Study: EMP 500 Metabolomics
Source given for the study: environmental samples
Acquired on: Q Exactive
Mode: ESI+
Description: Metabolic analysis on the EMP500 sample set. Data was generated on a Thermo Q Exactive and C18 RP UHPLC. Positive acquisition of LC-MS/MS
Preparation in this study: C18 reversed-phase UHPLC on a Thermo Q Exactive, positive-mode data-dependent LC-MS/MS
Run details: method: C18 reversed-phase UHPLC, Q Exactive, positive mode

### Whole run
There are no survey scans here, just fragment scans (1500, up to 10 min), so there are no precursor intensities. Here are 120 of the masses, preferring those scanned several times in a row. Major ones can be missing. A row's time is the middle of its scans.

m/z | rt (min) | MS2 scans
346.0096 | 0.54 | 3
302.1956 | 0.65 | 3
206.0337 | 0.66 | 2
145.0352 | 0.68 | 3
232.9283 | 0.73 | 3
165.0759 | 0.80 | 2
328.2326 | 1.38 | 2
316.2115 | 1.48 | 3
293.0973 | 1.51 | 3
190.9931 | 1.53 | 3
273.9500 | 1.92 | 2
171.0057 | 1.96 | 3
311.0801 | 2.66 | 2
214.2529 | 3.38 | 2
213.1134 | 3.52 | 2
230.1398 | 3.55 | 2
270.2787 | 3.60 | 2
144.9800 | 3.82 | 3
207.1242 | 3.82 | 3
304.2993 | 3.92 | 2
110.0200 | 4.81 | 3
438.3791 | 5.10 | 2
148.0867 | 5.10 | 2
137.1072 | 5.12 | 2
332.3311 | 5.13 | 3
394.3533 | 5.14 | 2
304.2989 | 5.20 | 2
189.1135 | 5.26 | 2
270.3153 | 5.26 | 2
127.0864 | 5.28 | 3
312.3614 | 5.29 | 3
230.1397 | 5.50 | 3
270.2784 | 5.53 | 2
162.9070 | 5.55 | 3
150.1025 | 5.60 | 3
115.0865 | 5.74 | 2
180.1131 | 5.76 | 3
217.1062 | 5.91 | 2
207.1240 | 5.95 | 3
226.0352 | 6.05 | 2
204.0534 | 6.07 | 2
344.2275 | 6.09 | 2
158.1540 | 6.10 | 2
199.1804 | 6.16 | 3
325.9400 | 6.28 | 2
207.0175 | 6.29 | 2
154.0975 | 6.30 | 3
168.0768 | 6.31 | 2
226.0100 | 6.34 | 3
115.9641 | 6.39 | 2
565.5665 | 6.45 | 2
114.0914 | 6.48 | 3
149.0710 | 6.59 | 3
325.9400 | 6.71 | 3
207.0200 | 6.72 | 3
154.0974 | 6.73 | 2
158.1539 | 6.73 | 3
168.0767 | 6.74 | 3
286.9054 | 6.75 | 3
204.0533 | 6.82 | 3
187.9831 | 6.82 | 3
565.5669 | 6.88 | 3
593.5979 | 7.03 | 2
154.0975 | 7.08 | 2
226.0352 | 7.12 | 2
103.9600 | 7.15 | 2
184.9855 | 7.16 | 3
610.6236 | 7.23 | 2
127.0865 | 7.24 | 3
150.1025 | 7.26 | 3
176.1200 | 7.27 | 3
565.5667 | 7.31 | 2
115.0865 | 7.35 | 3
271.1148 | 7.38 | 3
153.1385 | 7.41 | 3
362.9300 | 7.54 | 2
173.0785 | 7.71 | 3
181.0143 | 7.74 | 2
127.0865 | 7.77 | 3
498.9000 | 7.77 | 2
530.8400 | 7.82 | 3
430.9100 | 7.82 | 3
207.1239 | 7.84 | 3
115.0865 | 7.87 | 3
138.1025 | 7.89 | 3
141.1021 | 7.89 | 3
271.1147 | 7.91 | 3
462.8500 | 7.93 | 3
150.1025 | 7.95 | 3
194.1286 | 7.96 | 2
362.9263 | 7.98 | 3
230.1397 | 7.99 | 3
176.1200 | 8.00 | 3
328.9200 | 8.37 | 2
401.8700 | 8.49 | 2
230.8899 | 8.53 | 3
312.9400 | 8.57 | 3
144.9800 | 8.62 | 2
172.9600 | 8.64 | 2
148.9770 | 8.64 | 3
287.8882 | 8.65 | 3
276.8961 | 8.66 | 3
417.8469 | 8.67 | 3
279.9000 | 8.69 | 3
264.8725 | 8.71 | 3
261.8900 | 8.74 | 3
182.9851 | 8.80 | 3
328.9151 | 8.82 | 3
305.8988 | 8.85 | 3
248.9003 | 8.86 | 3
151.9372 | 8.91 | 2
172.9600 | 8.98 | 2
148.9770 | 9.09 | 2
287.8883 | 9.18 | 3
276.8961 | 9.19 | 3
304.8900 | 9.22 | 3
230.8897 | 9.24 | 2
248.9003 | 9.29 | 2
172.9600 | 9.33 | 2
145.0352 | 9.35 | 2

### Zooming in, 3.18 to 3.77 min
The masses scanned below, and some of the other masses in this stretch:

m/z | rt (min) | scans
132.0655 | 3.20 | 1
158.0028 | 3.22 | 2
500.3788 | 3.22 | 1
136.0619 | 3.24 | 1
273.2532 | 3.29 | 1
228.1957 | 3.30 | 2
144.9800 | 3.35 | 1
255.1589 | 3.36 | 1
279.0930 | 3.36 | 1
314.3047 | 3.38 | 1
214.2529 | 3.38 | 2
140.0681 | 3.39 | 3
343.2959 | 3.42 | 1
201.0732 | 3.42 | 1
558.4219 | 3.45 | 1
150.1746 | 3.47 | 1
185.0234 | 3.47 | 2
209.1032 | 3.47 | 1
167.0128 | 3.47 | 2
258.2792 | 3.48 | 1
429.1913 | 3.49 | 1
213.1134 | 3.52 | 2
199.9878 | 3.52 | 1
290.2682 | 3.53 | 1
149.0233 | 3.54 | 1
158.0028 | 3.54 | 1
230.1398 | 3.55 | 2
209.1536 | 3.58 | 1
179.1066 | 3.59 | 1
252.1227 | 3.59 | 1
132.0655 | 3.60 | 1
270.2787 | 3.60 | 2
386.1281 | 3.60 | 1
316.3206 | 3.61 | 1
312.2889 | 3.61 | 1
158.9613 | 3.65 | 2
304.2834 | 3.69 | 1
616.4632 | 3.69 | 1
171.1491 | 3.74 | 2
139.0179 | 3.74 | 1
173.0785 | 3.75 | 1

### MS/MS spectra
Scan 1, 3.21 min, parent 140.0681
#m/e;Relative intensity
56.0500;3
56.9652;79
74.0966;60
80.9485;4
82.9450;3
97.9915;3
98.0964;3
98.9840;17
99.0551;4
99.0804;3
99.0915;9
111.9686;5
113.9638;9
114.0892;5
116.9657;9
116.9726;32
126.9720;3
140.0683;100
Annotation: Formula: undetermined. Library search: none.

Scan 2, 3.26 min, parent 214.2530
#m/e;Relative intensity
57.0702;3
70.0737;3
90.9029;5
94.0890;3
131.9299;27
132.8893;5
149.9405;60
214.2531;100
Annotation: Best ion formula, uncertain: C14H32N+.

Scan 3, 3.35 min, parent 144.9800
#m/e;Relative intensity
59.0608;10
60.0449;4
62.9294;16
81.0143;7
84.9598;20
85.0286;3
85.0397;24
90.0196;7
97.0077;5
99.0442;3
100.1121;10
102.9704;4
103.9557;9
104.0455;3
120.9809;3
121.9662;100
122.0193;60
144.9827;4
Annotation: Reads as inorganic or metal-containing ion. This scan alone may not settle the call.

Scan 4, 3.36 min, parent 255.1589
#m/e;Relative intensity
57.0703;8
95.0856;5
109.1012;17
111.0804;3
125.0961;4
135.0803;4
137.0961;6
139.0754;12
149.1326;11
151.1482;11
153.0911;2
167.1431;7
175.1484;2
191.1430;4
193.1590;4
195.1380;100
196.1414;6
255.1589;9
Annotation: Composition C14H23O4+; not identified further.
Assigned peaks:
  255.1589 precursor
  195.1380 C12H19O2+
  191.1430 C13H19O+
  167.1431 C11H19O+
  151.1482 C11H19+
  149.1326 C11H17+
  139.0754 C8H11O2+
  137.0961 C9H13O+
  125.0961 C8H13O+
  109.1012 C8H13+
  95.0856 C7H11+
  57.0703 C4H9+

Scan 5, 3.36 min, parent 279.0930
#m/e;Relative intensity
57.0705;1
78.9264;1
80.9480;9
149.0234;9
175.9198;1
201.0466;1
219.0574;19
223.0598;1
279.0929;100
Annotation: Composition C18H16OP+; not identified further.

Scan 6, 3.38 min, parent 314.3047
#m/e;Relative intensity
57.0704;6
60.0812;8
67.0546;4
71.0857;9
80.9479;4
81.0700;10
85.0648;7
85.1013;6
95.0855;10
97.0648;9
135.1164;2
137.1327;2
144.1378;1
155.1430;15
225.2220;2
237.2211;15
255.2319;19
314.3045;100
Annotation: Best ion formula, uncertain: C19H40NO2+.
Assigned peaks:
  314.3045 precursor
  255.2319 C16H31O2+
  237.2211 C16H29O+
  225.2220 C15H29O+
  155.1430 C10H19O+
  144.1378 C8H18NO+
  137.1327 C10H17+
  135.1164 C10H15+
  97.0648 C6H9O+
  95.0855 C7H11+
  85.1013 C6H13+
  85.0648 C5H9O+
  81.0700 C6H9+
  71.0857 C5H11+
  67.0546 C5H7+
  60.0812 C3H10N+
  57.0704 C4H9+

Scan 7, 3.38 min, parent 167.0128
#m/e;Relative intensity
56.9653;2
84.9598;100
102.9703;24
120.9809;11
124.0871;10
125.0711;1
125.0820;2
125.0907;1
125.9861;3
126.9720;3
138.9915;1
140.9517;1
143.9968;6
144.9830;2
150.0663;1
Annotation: Reads as inorganic or metal-containing ion.

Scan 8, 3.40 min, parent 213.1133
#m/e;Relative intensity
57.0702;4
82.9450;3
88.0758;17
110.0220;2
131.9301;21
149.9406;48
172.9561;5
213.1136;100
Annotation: Reads as inorganic or metal-containing ion. This scan alone may not settle the call.

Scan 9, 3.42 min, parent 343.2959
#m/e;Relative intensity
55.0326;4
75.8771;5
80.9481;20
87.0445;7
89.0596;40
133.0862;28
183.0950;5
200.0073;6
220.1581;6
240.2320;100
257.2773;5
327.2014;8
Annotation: Composition C19H39N2O3+; not identified further. Class: Carboxylic acids and derivatives.
Assigned peaks:
  240.2320 C15H30NO+
  87.0445 C4H7O2+

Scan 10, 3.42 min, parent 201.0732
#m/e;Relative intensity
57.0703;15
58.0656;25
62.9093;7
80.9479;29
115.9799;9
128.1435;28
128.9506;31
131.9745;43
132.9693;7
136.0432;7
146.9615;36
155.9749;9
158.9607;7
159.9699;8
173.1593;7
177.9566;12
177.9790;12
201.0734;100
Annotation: Reads as inorganic or metal-containing ion. This scan alone may not settle the call.

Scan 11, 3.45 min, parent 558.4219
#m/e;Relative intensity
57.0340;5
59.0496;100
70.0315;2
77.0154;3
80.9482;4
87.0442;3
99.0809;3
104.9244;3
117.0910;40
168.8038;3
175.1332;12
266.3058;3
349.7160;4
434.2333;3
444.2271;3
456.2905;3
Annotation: Best structure, with high confidence: PPG (9), CC(O)COC(C)COC(C)COC(C)COC(C)COC(C)COC(C)COC(C)COC(C)CO (C27H56O10, [M+NH4]+).
Candidates for C27H56O10 [M+NH4]+, with the chance of each:
  PPG (9), CC(O)COC(C)COC(C)COC(C)COC(C)COC(C)COC(C)COC(C)COC(C)CO (0.96)
  something else (0.04)
Assigned peaks:
  175.1332 C9H19O3+
  117.0910 C6H13O2+
  59.0496 C3H7O+
  57.0340 C3H5O+

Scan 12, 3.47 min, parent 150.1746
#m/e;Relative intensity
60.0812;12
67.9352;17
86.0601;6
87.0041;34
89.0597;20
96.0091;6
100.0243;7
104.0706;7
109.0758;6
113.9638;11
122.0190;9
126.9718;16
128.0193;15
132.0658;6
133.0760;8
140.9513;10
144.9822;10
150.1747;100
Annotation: Formula: undetermined. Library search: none.

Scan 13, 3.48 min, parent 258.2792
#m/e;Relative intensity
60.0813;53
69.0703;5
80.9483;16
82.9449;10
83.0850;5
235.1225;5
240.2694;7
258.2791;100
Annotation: Likely formula C16H36NO ([M]+, ion C16H36NO+).
Candidates for C16H36NO [M]+, with the chance of each:
  C[N+](C)(C)CCCCCCCCCCCCCO (in silico) (0.06)
  CCCCCCCCCCCC(O)C[N+](C)(C)C (in silico) (0.04)
  something else (0.90)
Assigned peaks:
  258.2791 precursor
  240.2694 C16H34N+
  83.0850 C6H11+
  69.0703 C5H9+
  60.0813 C3H10N+

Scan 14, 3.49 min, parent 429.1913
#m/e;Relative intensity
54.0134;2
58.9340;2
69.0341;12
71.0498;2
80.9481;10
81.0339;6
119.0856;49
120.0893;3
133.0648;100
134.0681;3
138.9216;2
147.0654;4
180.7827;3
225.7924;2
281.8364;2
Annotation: Best ion formula, uncertain: C24H29O7+.
Assigned peaks:
  147.0654 C6H11O4+
  133.0648 C9H9O+
  119.0856 C9H11+
  81.0339 C5H5O+
  69.0341 C4H5O+

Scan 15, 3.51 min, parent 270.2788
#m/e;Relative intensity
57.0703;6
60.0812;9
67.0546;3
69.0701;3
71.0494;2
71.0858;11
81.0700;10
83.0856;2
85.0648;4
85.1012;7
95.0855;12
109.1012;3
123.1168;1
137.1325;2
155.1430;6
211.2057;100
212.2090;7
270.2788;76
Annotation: [M]+ of C17H36NO; best candidate, uncertain: trimethyl(5-oxotetradecyl)azanium, CCCCCCCCCC(=O)CCCC[N+](C)(C)C.
Candidates for C17H36NO [M]+, with the chance of each:
  trimethyl(5-oxotetradecyl)azanium, CCCCCCCCCC(=O)CCCC[N+](C)(C)C (0.55)
  something else (0.45)
Assigned peaks:
  270.2788 precursor
  211.2057 C14H27O+
  155.1430 C10H19O+
  95.0855 C7H11+
  85.1012 C6H13+
  81.0700 C6H9+
  71.0858 C5H11+
  60.0812 C3H10N+
  57.0703 C4H9+

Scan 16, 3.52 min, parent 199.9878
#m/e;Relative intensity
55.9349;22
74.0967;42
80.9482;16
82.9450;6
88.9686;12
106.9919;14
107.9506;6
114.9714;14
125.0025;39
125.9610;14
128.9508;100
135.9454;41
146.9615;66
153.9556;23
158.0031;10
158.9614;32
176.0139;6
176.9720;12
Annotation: Reads as inorganic or metal-containing ion.

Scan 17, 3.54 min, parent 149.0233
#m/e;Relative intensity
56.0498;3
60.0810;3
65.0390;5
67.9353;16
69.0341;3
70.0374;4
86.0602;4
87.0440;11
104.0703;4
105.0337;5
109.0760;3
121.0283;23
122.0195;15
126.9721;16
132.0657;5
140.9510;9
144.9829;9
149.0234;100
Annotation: Composition C8H5O3+; not identified further.

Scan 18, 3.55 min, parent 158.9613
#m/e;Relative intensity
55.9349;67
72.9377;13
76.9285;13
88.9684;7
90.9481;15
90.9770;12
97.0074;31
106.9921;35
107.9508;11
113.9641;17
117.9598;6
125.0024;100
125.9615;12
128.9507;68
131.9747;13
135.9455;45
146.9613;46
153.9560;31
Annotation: Reads as salt cluster ion.

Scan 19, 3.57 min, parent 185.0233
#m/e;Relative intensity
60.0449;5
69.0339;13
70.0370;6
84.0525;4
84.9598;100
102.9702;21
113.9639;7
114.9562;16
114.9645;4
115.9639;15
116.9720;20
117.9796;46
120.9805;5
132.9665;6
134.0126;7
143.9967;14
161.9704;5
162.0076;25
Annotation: Reads as inorganic or metal-containing ion.

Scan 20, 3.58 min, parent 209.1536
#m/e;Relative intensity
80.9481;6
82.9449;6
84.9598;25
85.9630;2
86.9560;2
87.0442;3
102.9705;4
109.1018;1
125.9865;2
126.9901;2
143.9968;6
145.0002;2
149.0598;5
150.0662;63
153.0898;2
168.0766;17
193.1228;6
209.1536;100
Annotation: Composition C13H21O2+; not identified further. This scan alone may not settle the call.

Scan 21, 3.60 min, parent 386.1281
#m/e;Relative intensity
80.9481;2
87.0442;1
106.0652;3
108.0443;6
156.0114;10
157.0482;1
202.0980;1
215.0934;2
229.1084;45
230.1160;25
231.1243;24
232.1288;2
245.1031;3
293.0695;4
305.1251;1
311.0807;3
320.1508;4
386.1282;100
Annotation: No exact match. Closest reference: Sulfapyrazole, Cc1cc(NS(=O)(=O)c2ccc(N)cc2)n(-c2ccccc2)n1 ([M+H]+ 329.1067), shifted by +57.0215 (+C2H3NO). Likely C18H19N5O3S, observed as [M+H]+. Treat the relationship as a lead only.
Assigned peaks:
  386.1282 precursor
  293.0695 C12H13N4O3S+
  231.1243 C12H15N4O+
  230.1160 C12H14N4O+•
  229.1084 C12H13N4O+
  215.0934 C11H11N4O+
  202.0980 C11H12N3O+
  156.0114 C6H6NO2S+
  108.0443 C6H6NO+
  106.0652 C7H8N+

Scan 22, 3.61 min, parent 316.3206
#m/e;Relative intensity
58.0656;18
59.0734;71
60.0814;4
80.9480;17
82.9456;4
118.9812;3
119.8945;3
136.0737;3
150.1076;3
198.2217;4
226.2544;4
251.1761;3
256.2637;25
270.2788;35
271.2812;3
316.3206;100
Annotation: Composition C19H42NO2+; not identified further.
Assigned peaks:
  316.3206 precursor
  270.2788 C17H36NO+
  256.2637 C16H34NO+
  226.2544 C15H32N+
  198.2217 C13H28N+
  60.0814 C3H10N+
  58.0656 C3H8N+

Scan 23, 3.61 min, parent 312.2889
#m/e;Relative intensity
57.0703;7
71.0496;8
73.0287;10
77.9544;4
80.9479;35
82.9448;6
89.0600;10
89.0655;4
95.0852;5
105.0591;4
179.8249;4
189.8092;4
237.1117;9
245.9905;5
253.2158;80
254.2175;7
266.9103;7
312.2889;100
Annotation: Likely formula C19H38NO2 ([M]+, ion C19H38NO2+).
Assigned peaks:
  312.2889 precursor
  253.2158 C16H29O2+
  95.0852 C7H11+
  73.0287 C3H5O2+
  71.0496 C4H7O+
  57.0703 C4H9+

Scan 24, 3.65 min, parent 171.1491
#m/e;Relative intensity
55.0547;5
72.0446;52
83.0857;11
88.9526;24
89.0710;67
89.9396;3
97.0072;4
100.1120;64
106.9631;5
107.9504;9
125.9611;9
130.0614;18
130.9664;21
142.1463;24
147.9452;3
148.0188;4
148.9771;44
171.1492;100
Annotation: Likely formula C9H18N2O ([M+H]+, ion C9H19N2O+).
Candidates for C9H18N2O [M+H]+, with the chance of each:
  3-Cyclohexyl-1,1-dimethylurea, CN(C)C(=O)NC1CCCCC1 (0.33)
  1-Cyclohexyl-3-ethylurea, CCNC(=O)NC1CCCCC1 (0.04)
  something else (0.63)
Assigned peaks:
  171.1492 precursor
  100.1120 C6H14N+
  89.0710 C3H9N2O+
  83.0857 C6H11+
  72.0446 C3H6NO+
  55.0547 C4H7+

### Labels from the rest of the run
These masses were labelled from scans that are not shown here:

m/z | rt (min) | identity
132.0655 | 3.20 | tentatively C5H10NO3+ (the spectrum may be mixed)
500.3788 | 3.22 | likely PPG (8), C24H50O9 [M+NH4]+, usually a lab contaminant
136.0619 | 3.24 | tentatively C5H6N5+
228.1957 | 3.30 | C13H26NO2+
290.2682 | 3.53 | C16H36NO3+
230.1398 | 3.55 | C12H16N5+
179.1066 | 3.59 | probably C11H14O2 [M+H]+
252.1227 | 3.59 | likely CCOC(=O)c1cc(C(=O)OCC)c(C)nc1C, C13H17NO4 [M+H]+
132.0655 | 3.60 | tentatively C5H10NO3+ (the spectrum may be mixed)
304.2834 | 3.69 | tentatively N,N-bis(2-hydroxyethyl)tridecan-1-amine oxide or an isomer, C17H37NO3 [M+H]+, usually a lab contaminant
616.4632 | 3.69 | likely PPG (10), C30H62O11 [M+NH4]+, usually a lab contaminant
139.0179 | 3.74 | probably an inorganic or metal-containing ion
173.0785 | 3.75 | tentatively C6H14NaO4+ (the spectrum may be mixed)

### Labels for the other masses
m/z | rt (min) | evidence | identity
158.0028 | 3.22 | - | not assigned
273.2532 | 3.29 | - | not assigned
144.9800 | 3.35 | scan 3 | probably an inorganic or metal-containing ion
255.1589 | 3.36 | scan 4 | C14H23O4+
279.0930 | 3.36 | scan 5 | probably C18H16OP+
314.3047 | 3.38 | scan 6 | tentatively C19H40NO2+
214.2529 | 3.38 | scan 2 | tentatively C14H32N+
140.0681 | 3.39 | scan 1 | not assigned
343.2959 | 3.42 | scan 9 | C19H39N2O3+
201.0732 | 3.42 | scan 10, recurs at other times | probably an inorganic or metal-containing ion (perhaps background, or a peak's tail)
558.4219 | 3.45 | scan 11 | PPG (9), C27H56O10 [M+NH4]+, usually a lab contaminant
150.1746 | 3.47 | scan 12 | not assigned
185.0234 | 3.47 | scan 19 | probably an inorganic or metal-containing ion
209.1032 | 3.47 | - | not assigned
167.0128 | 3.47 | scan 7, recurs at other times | probably an inorganic or metal-containing ion (perhaps background, or a peak's tail)
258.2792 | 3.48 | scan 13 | probably C16H36NO [M]+
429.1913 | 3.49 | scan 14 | tentatively C24H29O7+
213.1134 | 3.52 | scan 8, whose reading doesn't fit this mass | not assigned
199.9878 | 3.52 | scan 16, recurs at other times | probably an inorganic or metal-containing ion (perhaps background, or a peak's tail)
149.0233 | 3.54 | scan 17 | probably C8H5O3+
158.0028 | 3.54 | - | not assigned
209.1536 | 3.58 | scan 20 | probably C13H21O2+
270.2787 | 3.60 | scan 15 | tentatively trimethyl(5-oxotetradecyl)azanium, C17H36NO [M]+, usually a lab contaminant
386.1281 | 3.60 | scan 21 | probably C18H19N5O3S [M+H]+
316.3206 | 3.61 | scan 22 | C19H42NO2+
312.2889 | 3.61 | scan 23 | probably C19H38NO2 [M]+
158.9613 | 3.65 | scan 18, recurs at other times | probably a salt cluster ion (perhaps background, or a peak's tail)
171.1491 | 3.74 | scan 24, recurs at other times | probably C9H18N2O [M+H]+ (perhaps background, or a peak's tail)